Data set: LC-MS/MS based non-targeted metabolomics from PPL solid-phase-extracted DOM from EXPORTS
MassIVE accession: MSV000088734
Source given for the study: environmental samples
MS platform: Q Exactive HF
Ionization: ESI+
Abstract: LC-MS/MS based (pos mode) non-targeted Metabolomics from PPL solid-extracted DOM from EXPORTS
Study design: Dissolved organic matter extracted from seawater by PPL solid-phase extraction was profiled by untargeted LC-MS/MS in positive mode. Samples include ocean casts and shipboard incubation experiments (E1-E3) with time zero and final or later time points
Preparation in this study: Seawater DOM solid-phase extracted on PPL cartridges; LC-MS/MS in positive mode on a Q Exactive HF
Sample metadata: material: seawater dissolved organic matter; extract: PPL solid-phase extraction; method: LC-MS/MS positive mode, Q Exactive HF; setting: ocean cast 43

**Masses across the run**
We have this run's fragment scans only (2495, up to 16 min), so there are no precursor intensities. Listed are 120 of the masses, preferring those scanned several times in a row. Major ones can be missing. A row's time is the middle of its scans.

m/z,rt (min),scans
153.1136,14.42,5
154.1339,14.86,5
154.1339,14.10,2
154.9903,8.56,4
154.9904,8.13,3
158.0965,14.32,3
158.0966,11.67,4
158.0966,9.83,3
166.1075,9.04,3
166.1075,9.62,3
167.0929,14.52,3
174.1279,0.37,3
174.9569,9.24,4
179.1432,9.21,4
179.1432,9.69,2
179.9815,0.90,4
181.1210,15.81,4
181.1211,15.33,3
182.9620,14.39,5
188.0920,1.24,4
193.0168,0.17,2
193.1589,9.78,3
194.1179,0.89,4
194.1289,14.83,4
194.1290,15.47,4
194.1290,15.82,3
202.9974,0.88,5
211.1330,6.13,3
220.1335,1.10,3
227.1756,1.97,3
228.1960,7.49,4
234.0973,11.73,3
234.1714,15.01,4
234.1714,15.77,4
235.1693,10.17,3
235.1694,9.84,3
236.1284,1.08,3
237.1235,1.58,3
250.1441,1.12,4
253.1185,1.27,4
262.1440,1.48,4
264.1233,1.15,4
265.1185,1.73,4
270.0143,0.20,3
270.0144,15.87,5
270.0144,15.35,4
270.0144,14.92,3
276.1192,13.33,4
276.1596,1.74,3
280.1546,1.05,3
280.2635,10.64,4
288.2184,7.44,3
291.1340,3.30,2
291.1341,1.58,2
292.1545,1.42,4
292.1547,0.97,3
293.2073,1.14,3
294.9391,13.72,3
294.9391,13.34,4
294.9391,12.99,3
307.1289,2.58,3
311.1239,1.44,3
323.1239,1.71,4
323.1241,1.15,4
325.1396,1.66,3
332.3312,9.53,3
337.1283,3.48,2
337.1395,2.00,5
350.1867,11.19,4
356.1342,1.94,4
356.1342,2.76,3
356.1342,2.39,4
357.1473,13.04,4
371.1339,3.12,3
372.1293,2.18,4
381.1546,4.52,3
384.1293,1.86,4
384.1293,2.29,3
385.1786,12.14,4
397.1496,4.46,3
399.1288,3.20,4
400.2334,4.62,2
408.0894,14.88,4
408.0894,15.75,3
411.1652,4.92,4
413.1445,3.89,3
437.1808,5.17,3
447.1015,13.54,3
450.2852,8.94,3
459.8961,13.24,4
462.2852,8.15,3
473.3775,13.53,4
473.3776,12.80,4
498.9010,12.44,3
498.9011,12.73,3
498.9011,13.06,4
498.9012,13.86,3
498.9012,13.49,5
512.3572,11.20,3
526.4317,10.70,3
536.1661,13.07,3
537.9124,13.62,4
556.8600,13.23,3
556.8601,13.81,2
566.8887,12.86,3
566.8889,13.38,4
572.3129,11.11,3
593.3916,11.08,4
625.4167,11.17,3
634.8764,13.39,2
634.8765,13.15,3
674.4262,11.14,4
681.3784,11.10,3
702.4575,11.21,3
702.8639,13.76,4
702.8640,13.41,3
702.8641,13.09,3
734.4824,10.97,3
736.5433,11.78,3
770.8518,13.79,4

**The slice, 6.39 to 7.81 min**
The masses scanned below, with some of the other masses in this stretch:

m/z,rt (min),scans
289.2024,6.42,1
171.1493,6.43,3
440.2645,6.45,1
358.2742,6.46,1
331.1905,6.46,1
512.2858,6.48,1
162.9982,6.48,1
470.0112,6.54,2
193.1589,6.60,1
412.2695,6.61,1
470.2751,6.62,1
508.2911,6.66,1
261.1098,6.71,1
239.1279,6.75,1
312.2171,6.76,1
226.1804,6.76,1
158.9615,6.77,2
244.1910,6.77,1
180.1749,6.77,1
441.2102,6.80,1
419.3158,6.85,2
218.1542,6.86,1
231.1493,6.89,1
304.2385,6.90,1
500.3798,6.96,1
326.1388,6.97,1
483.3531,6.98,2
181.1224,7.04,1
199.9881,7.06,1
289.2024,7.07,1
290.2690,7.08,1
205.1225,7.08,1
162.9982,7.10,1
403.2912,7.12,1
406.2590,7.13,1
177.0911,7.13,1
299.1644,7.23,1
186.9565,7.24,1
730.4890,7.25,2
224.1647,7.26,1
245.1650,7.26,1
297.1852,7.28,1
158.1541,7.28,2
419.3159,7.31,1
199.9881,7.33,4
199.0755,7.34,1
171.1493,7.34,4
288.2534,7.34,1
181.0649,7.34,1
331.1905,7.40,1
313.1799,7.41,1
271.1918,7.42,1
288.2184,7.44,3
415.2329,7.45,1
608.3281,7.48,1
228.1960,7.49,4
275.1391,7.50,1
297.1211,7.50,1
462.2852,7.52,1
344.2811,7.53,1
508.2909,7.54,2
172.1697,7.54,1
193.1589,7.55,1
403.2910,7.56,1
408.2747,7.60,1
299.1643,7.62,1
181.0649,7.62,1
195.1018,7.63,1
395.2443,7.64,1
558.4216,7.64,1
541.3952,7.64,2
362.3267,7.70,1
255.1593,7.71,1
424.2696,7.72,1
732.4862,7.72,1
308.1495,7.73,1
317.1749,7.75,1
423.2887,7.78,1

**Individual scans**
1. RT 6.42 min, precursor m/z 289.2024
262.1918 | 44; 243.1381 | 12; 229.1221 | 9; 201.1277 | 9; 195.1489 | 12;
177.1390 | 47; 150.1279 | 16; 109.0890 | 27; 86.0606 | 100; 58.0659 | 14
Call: Neutral losses: HCN to 262.1918. Fragments with one fitting formula: 150.1279 C10H16N+, 86.0606 C4H8NO+. Tentative formulas, best first: C16H25N4O+, score 0.47.

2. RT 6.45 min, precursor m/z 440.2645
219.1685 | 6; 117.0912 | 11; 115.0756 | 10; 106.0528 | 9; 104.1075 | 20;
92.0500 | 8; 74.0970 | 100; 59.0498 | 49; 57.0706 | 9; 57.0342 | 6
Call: Tentative formulas, best first: C23H38NO7+, score 0.81. Assuming C23H38NO7+: fragment formulas: 117.0912 C6H13O2+, 115.0756 C6H11O2+, 59.0498 C3H7O+, 57.0706 C4H9+, 57.0342 C3H5O+.

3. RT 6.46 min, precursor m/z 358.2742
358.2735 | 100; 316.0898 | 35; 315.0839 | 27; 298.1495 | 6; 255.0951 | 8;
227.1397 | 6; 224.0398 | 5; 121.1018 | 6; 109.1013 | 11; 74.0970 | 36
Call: Ion formula C23H36NO2+; adduct and structure open. A better scan would help confirm this.

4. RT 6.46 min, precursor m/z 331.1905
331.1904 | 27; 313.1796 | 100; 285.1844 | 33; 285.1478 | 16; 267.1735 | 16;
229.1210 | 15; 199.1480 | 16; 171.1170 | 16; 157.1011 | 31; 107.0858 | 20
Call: Ion formula C20H27O4+; adduct and structure open.

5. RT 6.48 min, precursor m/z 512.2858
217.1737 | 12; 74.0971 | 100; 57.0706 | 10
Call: Fragments with one fitting formula: 74.0971 C4H12N+. Tentative formulas, best first: C26H42NO9+, score 0.36.

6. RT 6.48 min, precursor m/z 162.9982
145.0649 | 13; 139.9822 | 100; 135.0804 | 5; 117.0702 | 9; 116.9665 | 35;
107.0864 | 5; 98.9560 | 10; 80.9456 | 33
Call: Reads as inorganic or metal-containing ion.

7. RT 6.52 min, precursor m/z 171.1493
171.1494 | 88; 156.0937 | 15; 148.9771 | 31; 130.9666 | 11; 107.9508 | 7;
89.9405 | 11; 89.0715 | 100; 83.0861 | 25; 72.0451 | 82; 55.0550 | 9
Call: [M+H]+ of C9H18N2O; best candidate, uncertain: 3-Cyclohexyl-1,1-dimethylurea, CN(C)C(=O)NC1CCCCC1.
Annotated peaks: 171.1494: C9H19N2O+ precursor | 89.0715: C3H9N2O+ (loss of C6H10) | 83.0861: C6H11+ (loss of C3H8N2O) | 72.0451: C3H6NO+ (loss of C6H13N) | 55.0550: C4H7+ (loss of C5H12N2O)
Structure candidates for C9H18N2O [M+H]+, most likely first: 3-Cyclohexyl-1,1-dimethylurea, CN(C)C(=O)NC1CCCCC1: 0.55 | something else: 0.45

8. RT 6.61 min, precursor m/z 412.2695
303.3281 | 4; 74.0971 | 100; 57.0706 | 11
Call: Tentative composition C22H38NO6+.
Annotated peaks: 74.0971: C4H12N+ | 57.0706: C4H9+

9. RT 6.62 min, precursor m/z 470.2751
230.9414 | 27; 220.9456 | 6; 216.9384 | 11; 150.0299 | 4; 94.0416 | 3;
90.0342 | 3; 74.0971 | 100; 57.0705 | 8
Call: Fragments with one fitting formula: 74.0971 C4H12N+, 57.0705 C4H9+. Tentative formulas, best first: C24H40NO8+, score 0.40.

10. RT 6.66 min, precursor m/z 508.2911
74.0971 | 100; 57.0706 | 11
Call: Tentative composition C27H42NO8+. A better scan would help confirm this.
Annotated peaks: 74.0971: C4H12N+ | 57.0706: C4H9+
Structure candidates for C27H41NO8 [M+H]+, most likely first: CCCCCC(=O)OC(Cc1ccc(OC(=O)C(C)C)c(OC(=O)C(C)C)c1)(NC(C)CC)C(=O)O: 0.08 | CCC(C)NC(Cc1ccc(OC(=O)C(C)C)c(OC(=O)C(C)C)c1)(OC(=O)CC(C)(C)C)C(=O)O: 0.04 | CCCC(=O)OC(Cc1ccc(OC(=O)C(C)CC)c(OC(=O)C(C)CC)c1)(NC(C)CC)C(=O)O: 0.03 | CCCC(=O)OC(Cc1ccc(OC(=O)CC(C)C)c(OC(=O)CC(C)C)c1)(NC(C)CC)C(=O)O: 0.03 | something else: 0.82

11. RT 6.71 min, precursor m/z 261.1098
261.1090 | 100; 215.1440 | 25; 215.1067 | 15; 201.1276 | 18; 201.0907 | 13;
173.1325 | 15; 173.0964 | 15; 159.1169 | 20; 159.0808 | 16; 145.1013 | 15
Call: Fragments with one fitting formula: 145.1013 C11H13+.

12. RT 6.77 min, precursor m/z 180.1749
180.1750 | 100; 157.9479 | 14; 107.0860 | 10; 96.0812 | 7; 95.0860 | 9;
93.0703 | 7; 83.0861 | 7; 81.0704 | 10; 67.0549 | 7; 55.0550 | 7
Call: Ion formula C12H22N+; adduct and structure open.
Annotated peaks: 180.1750: C12H22N+ precursor | 107.0860: C8H11+ (loss of C4H11N) | 96.0812: C6H10N+ (loss of C6H12) | 95.0860: C7H11+ (loss of C5H11N) | 93.0703: C7H9+ (loss of C5H13N) | 83.0861: C6H11+ (loss of C6H11N) | 81.0704: C6H9+ (loss of C6H13N) | 67.0549: C5H7+ (loss of C7H15N) | 55.0550: C4H7+ (loss of C8H15N)

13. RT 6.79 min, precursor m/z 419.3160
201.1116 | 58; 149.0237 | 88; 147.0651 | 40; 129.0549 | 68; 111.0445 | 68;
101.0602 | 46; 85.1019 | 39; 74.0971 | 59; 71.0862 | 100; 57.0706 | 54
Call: Likely formula C26H42O4 ([M+H]+, ion C26H43O4+).
Annotated peaks: 149.0237: C8H5O3+ | 147.0651: C6H11O4+ | 129.0549: C6H9O3+ | 111.0445: C6H7O2+ | 101.0602: C5H9O2+ | 85.1019: C6H13+ | 71.0862: C5H11+ | 57.0706: C4H9+

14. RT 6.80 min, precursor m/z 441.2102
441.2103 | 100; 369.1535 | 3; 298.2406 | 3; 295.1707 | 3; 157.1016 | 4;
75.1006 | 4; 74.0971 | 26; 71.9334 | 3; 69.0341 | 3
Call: Tentative composition C20H34NaO9+. This ion alone may not settle the call.

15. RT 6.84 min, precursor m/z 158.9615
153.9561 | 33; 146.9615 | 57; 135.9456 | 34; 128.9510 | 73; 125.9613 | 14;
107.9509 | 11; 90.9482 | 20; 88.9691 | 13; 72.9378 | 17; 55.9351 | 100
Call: Reads as salt cluster ion.

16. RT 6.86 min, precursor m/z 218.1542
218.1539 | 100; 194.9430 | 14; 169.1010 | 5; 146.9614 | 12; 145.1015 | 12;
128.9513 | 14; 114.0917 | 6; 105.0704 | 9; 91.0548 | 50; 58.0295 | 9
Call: Likely formula C14H19NO ([M+H]+, ion C14H20NO+).
Annotated peaks: 218.1539: C14H20NO+ precursor | 169.1010: C13H13+ | 145.1015: C11H13+ (loss of C3H7NO) | 114.0917: C6H12NO+ (loss of C8H8) | 105.0704: C8H9+ (loss of C6H11NO) | 91.0548: C7H7+ (loss of C7H13NO) | 58.0295: C2H4NO+ (loss of C12H16)

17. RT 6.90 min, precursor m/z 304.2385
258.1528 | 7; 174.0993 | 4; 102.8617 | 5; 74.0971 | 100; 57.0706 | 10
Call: Fragments with one fitting formula: 74.0971 C4H12N+. Tentative formulas, best first: C18H30N3O+, score 0.40.

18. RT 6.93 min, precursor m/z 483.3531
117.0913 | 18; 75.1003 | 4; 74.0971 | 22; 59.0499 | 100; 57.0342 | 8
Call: [M+H]+ of C24H50O9; probably PPG (8), CC(O)COC(C)COC(C)COC(C)COC(C)COC(C)COC(C)COC(C)CO or a near isomer.
Annotated peaks: 117.0913: C6H13O2+ | 59.0499: C3H7O+ | 57.0342: C3H5O+
Structure candidates for C24H50O9 [M+H]+, most likely first: PPG (8), CC(O)COC(C)COC(C)COC(C)COC(C)COC(C)COC(C)COC(C)CO: 0.43 | CC(O)COC(C)COC(C)COC(C)COCC(C)OCC(C)OCC(C)OCC(C)O: 0.06 | something else: 0.51

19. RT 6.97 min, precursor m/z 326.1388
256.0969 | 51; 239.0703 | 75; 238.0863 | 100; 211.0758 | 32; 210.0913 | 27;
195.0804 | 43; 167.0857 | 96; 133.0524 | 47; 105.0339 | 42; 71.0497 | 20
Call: Likely formula C19H19NO4 ([M+H]+, ion C19H20NO4+).
Annotated peaks: 256.0969: C15H14NO3+ (loss of C4H6O) | 239.0703: C15H11O3+ (loss of C4H9NO) | 238.0863: C15H12NO2+ (loss of C4H8O2) | 211.0758: C14H11O2+ (loss of C5H9NO2) | 210.0913: C14H12NO+ (loss of C5H8O3) | 195.0804: C14H11O+ (loss of C5H9NO3) | 167.0857: C13H11+ (loss of C6H9NO4) | 133.0524: C8H7NO+• | 105.0339: C7H5O+ | 71.0497: C4H7O+

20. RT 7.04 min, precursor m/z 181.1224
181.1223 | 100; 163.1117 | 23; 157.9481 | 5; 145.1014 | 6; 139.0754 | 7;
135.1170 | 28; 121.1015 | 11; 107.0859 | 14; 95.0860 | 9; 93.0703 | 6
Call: Likely Dihydroactinidiolide, CC1(C)CCCC2(C)OC(=O)C=C12 (C11H16O2, [M+H]+). Likely class: Benzofurans.
Annotated peaks: 181.1223: C11H17O2+ precursor | 163.1117: C11H15O+ (loss of H2O) | 145.1014: C11H13+ (loss of 2 H2O) | 139.0754: C8H11O2+ (loss of C3H6) | 135.1170: C10H15+ (loss of CH2O2) | 121.1015: C9H13+ (loss of C2H4O2) | 107.0859: C8H11+ (loss of C3H6O2) | 95.0860: C7H11+ (loss of C4H6O2) | 93.0703: C7H9+ (loss of C4H8O2)
Structure candidates for C11H16O2 [M+H]+, most likely first: Dihydroactinidiolide, CC1(C)CCCC2(C)OC(=O)C=C12: 0.83 | something else: 0.17

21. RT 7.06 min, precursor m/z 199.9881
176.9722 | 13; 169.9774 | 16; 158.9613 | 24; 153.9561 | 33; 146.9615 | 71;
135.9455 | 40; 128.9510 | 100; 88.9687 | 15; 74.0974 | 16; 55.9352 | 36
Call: Reads as inorganic or metal-containing ion.

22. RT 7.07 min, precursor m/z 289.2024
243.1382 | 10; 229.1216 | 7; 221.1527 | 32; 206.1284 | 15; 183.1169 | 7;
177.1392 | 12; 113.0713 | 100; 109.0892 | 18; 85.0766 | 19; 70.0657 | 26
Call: Fragments with one fitting formula: 113.0713 C5H9N2O+, 85.0766 C4H9N2+, 70.0657 C4H8N+. Often a marker: 70.0657 (proline immonium); isomers are possible. Tentative formulas, best first: C16H25N4O+, score 0.44.

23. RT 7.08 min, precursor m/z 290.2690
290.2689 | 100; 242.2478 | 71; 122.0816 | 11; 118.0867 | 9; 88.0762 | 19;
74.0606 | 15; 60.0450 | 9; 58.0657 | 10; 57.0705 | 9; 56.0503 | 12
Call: Likely formula C16H35NO3 ([M+H]+, ion C16H36NO3+).
Annotated peaks: 290.2689: C16H36NO3+ precursor | 242.2478: C15H32NO+ (loss of CH4O2) | 122.0816: C4H12NO3+ (loss of C12H24) | 118.0867: C5H12NO2+ (loss of C11H24O) | 88.0762: C4H10NO+ | 74.0606: C3H8NO+ | 60.0450: C2H6NO+ | 58.0657: C3H8N+ | 57.0705: C4H9+ | 56.0503: C3H6N+
Structure candidates for C16H35NO3 [M+H]+, most likely first: N,N-bis(2-hydroxyethyl)dodecan-1-amine oxide, CCCCCCCCCCCC[N+]([O-])(CCO)CCO: 0.49 | something else: 0.51

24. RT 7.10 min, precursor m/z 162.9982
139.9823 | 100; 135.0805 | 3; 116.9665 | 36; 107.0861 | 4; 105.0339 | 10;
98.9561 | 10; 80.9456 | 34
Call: Reads as inorganic or metal-containing ion.

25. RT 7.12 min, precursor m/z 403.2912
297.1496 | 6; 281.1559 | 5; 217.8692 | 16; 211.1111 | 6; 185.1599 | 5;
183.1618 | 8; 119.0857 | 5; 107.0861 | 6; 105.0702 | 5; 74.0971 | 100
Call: Fragments with one fitting formula: 119.0857 C9H11+, 107.0861 C8H11+, 105.0702 C8H9+, 74.0971 C4H12N+.

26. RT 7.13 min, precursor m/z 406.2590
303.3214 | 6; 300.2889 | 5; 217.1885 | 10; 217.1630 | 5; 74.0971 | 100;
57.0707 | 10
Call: Tentative composition C23H36NO5+. This ion alone may not settle the call.
Annotated peaks: 74.0971: C4H12N+ | 57.0707: C4H9+

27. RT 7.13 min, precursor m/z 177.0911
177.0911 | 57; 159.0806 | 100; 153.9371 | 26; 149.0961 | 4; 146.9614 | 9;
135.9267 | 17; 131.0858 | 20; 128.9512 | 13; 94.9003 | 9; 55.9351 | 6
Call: Likely formula C11H12O2 ([M+H]+, ion C11H13O2+).
Annotated peaks: 177.0911: C11H13O2+ precursor | 159.0806: C11H11O+ (loss of H2O) | 149.0961: C10H13O+ (loss of CO) | 131.0858: C10H11+ (loss of CH2O2)

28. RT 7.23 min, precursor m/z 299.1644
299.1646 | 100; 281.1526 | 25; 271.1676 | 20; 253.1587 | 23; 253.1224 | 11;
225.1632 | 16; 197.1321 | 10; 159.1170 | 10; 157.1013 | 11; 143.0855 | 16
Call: Ion formula C19H23O3+; adduct and structure open.
Annotated peaks: 299.1646: C19H23O3+ precursor | 253.1587: C18H21O+ (loss of CH2O2) | 253.1224: C17H17O2+ (loss of C2H6O) | 159.1170: C12H15+ (loss of C7H8O3) | 157.1013: C12H13+ (loss of C7H10O3) | 143.0855: C11H11+ (loss of C8H12O3)

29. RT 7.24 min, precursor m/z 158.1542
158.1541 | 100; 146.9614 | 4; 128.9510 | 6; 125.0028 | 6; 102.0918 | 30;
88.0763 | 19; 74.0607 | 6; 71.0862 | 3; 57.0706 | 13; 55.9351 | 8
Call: Likely formula C9H19NO ([M+H]+, ion C9H20NO+). A better scan would help confirm this.
Annotated peaks: 158.1541: C9H20NO+ precursor | 102.0918: C5H12NO+ (loss of C4H8) | 88.0763: C4H10NO+ (loss of C5H10) | 74.0607: C3H8NO+ (loss of C6H12) | 71.0862: C5H11+ (loss of C4H9NO) | 57.0706: C4H9+ (loss of C5H11NO)
Structure candidates for C9H19NO [M+H]+, most likely first: Nonanamide, CCCCCCCCC(N)=O: 0.37 | something else: 0.63

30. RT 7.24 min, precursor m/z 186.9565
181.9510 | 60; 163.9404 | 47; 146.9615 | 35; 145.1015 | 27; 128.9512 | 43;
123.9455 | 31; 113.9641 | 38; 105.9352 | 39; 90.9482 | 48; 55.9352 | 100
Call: Reads as inorganic or metal-containing ion.

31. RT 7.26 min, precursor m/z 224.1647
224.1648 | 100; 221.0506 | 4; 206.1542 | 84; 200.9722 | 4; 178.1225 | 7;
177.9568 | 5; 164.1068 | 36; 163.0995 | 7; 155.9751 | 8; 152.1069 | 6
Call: Likely formula C13H21NO2 ([M+H]+, ion C13H22NO2+).
Annotated peaks: 224.1648: C13H22NO2+ precursor | 206.1542: C13H20NO+ (loss of H2O) | 178.1225: C11H16NO+ (loss of C2H6O) | 164.1068: C10H14NO+ (loss of C3H8O) | 152.1069: C9H14NO+ (loss of C4H8O)

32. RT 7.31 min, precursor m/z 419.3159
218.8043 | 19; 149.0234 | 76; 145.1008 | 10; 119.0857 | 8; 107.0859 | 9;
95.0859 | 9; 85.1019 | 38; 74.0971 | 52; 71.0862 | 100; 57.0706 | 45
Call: Likely formula C26H42O4 ([M+H]+, ion C26H43O4+).
Annotated peaks: 149.0234: C8H5O3+ | 145.1008: C11H13+ | 119.0857: C9H11+ | 107.0859: C8H11+ | 95.0859: C7H11+ | 85.1019: C6H13+ | 71.0862: C5H11+ | 57.0706: C4H9+

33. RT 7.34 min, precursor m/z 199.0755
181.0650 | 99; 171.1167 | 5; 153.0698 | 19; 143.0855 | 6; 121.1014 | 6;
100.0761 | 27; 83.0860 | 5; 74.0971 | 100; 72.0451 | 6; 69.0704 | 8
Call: Likely formula C13H10O2 ([M+H]+, ion C13H11O2+).

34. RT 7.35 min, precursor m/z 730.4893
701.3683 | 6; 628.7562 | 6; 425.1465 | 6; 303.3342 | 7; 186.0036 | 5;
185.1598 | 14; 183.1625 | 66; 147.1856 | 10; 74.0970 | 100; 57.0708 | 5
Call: Fragments with one fitting formula: 74.0970 C4H12N+. Tentative formulas, best first: C42H68NO9+, score 0.48.

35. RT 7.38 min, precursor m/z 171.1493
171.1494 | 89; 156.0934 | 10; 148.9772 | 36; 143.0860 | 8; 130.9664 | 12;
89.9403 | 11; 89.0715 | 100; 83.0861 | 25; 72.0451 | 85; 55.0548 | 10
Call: [M+H]+ of C9H18N2O; best candidate, uncertain: 3-Cyclohexyl-1,1-dimethylurea, CN(C)C(=O)NC1CCCCC1.
Annotated peaks: 171.1494: C9H19N2O+ precursor | 89.0715: C3H9N2O+ (loss of C6H10) | 83.0861: C6H11+ (loss of C3H8N2O) | 72.0451: C3H6NO+ (loss of C6H13N) | 55.0548: C4H7+ (loss of C5H12N2O)
Structure candidates for C9H18N2O [M+H]+, most likely first: 3-Cyclohexyl-1,1-dimethylurea, CN(C)C(=O)NC1CCCCC1: 0.55 | something else: 0.45

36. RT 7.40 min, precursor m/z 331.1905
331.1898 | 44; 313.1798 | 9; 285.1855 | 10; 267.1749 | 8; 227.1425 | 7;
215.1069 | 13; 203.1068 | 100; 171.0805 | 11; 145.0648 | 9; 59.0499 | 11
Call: Ion formula C20H27O4+; adduct and structure open. A better scan would help confirm this.
Annotated peaks: 331.1898: C20H27O4+ precursor | 285.1855: C19H25O2+ (loss of CH2O2) | 267.1749: C19H23O+ (loss of CH2O2 + H2O) | 215.1069: C14H15O2+ (loss of C6H12O2) | 203.1068: C13H15O2+ (loss of C7H12O2) | 171.0805: C12H11O+ (loss of C8H16O3) | 145.0648: C10H9O+ (loss of C10H18O3) | 59.0499: C3H7O+

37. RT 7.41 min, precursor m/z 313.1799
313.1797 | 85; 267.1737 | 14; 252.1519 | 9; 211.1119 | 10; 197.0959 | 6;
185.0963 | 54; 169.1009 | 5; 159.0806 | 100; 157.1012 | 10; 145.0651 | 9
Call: Likely formula C20H24O3 ([M+H]+, ion C20H25O3+).
Annotated peaks: 313.1797: C20H25O3+ precursor | 211.1119: C15H15O+ (loss of C5H10O2) | 197.0959: C14H13O+ (loss of C6H12O2) | 185.0963: C13H13O+ (loss of C7H12O2) | 169.1009: C13H13+ (loss of C7H12O3) | 159.0806: C11H11O+ (loss of C9H14O2) | 157.1012: C12H13+ (loss of C8H12O3) | 145.0651: C10H9O+ (loss of C10H16O2)
Structure candidates, most likely first: C=C(C)c1ccc2c(c1)C(=O)CC1C(C)(C(=O)O)CCCC21C as [M+H]+ (in silico): 0.09 | 15-Hydroxy-7-oxodehydroabietic acid, CC(C)(O)c1ccc2c(c1)C(=O)CC1C(C)(C(=O)O)CCCC21C as [M+H-H2O]+: 0.08 | something else: 0.83

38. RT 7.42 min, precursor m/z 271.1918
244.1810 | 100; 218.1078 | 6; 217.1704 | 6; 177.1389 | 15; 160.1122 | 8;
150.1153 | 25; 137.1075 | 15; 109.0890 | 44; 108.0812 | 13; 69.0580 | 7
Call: Neutral losses: HCN to 244.1810. Fragments with one fitting formula: 160.1122 C11H14N+, 137.1075 C8H13N2+, 108.0812 C7H10N+.

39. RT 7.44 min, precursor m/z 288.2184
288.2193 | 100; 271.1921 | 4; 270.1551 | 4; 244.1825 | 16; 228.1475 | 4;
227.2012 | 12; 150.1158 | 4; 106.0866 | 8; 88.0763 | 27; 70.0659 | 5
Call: Tentative composition C15H30NO4+.
Annotated peaks: 288.2193: C15H30NO4+ precursor | 271.1921: C15H27O4+ (loss of NH3) | 227.2012: C14H27O2+ (loss of CH3NO2) | 106.0866: C4H12NO2+ (loss of C11H18O2) | 88.0763: C4H10NO+ | 70.0659: C4H8N+

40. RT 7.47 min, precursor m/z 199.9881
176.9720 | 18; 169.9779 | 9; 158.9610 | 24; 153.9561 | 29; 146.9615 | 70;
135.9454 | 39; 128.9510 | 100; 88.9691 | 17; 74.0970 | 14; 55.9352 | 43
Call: Reads as inorganic or metal-containing ion.

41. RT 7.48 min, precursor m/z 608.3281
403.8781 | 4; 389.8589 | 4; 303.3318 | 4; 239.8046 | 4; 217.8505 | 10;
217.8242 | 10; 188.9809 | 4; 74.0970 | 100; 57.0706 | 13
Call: Fragments with one fitting formula: 74.0970 C4H12N+. Tentative formulas, best first: C28H50NO13+, score 0.09.

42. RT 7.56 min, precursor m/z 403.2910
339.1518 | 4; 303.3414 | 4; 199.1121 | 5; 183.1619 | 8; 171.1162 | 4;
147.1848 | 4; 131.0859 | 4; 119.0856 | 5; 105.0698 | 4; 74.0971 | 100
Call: Fragments with one fitting formula: 74.0971 C4H12N+. Tentative formulas, best first: C19H39N4O5+, score 0.12.

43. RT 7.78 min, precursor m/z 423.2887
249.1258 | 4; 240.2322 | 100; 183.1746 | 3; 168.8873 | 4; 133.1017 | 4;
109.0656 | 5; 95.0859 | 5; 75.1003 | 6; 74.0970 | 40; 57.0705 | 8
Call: Tentatively CCCCCCCCCCCC(=O)NCCC[N+](C)(C)CC(O)CS(=O)(=O)[O-] or a related isomer (C20H42N2O5S, [M+H]+).
Annotated peaks: 240.2322: C15H30NO+ (loss of C5H13NO4S) | 133.1017: C10H13+ | 109.0656: C7H9O+ | 95.0859: C7H11+ | 74.0970: C4H12N+ | 57.0705: C4H9+

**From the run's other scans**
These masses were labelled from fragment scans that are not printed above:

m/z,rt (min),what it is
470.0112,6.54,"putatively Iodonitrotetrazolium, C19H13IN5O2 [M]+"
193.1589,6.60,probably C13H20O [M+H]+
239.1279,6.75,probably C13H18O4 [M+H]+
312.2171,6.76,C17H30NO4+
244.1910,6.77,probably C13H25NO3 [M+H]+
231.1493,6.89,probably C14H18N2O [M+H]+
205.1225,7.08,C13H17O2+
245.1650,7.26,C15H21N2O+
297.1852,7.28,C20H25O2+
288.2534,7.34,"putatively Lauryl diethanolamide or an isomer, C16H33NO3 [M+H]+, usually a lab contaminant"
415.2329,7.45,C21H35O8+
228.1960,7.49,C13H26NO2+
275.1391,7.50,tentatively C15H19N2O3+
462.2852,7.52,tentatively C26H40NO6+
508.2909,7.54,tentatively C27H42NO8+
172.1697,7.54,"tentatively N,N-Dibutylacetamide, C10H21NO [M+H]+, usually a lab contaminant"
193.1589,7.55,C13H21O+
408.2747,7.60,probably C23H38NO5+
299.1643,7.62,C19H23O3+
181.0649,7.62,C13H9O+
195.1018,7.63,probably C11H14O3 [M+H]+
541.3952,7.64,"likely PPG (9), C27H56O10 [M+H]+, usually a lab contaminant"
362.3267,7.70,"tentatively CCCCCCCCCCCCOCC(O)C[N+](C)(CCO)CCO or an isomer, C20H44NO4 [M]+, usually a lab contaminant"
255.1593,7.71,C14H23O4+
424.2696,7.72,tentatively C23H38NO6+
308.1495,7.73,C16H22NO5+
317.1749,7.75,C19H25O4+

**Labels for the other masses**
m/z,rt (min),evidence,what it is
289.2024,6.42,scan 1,unassigned
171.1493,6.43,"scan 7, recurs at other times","tentatively 3-Cyclohexyl-1,1-dimethylurea, C9H18N2O [M+H]+ (perhaps background, or a peak's tail)"
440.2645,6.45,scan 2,unassigned
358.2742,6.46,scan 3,probably C23H36NO2+
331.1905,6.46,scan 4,probably C20H27O4+
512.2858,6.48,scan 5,unassigned
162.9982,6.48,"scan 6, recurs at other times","probably an inorganic or metal-containing ion (perhaps background, or a peak's tail)"
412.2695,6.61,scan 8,tentatively C22H38NO6+
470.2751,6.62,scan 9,unassigned
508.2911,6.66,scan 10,tentatively C27H42NO8+
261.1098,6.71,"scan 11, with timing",probably [M+Na]+ of the molecule that gives 239.1279 (C13H18O4)
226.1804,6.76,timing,probably [M+H-H2O]+ of the molecule that gives 244.1910 (C13H25NO3)
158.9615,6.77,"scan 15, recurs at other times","probably a salt cluster ion (perhaps background, or a peak's tail)"
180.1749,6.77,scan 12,C12H22N+
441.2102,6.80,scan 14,tentatively C20H34NaO9+
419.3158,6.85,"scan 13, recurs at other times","probably C26H42O4 [M+H]+ (perhaps background, or a peak's tail)"
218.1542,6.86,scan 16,probably C14H19NO [M+H]+
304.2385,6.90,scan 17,unassigned
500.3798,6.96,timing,"probably [M+NH4]+ of the molecule that gives 483.3531 (likely PPG (8) or an isomer), usually a lab contaminant"
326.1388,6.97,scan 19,probably C19H19NO4 [M+H]+
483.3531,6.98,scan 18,"likely PPG (8) or an isomer, C24H50O9 [M+H]+, usually a lab contaminant"
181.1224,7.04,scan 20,"likely Dihydroactinidiolide, C11H16O2 [M+H]+"
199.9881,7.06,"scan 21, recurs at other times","probably an inorganic or metal-containing ion (perhaps background, or a peak's tail)"
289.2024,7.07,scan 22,unassigned
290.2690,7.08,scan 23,probably C16H35NO3 [M+H]+
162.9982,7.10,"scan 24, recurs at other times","probably an inorganic or metal-containing ion (perhaps background, or a peak's tail)"
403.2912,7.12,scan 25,unassigned
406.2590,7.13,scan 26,tentatively C23H36NO5+
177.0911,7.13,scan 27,probably C11H12O2 [M+H]+
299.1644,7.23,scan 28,C19H23O3+
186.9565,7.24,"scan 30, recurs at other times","probably an inorganic or metal-containing ion (perhaps background, or a peak's tail)"
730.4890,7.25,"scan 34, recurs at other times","unassigned (perhaps background, or a peak's tail)"
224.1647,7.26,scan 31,probably C13H21NO2 [M+H]+
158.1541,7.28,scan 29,probably C9H19NO [M+H]+
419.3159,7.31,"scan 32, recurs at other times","probably C26H42O4 [M+H]+ (perhaps background, or a peak's tail)"
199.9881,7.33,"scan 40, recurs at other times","probably an inorganic or metal-containing ion (perhaps background, or a peak's tail)"
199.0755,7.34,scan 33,probably C13H10O2 [M+H]+
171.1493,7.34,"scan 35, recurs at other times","tentatively 3-Cyclohexyl-1,1-dimethylurea, C9H18N2O [M+H]+ (perhaps background, or a peak's tail)"
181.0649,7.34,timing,probably [M+H-H2O]+ of the molecule that gives 199.0755 (C13H10O2)
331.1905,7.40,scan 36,probably C20H27O4+
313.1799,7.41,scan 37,probably C20H24O3 [M+H]+
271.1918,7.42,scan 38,unassigned
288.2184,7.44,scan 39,tentatively C15H30NO4+
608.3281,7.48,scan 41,unassigned
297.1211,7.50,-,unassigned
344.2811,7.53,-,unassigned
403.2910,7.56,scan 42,unassigned
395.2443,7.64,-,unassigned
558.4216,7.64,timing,"probably [M+NH4]+ of the molecule that gives 541.3952 (likely PPG (9)), usually a lab contaminant"
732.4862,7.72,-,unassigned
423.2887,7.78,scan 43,"tentatively CCCCCCCCCCCC(=O)NCCC[N+](C)(C)CC(O)CS(=O)(=O)[O-] or an isomer, C20H42N2O5S [M+H]+, usually a lab contaminant"

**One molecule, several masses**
- At 6.75 min, 2 masses probably come from one molecule, C13H18O4: 239.1279 [M+H]+ and 261.1098 [M+Na]+.
- At 6.77 min, 2 masses probably come from one molecule, C13H25NO3: 244.1910 [M+H]+ and 226.1804 [M+H-H2O]+.
- At 6.98 min, 2 masses probably come from one molecule, likely PPG (8) or an isomer (C24H50O9), usually a lab contaminant: 483.3531 [M+H]+ and 500.3798 [M+NH4]+.
- At 7.34 min, 2 masses probably come from one molecule, C13H10O2: 199.0755 [M+H]+ and 181.0649 [M+H-H2O]+.
- At 7.64 min, 2 masses probably come from one molecule, likely PPG (9) (C27H56O10), usually a lab contaminant: 541.3952 [M+H]+ and 558.4216 [M+NH4]+.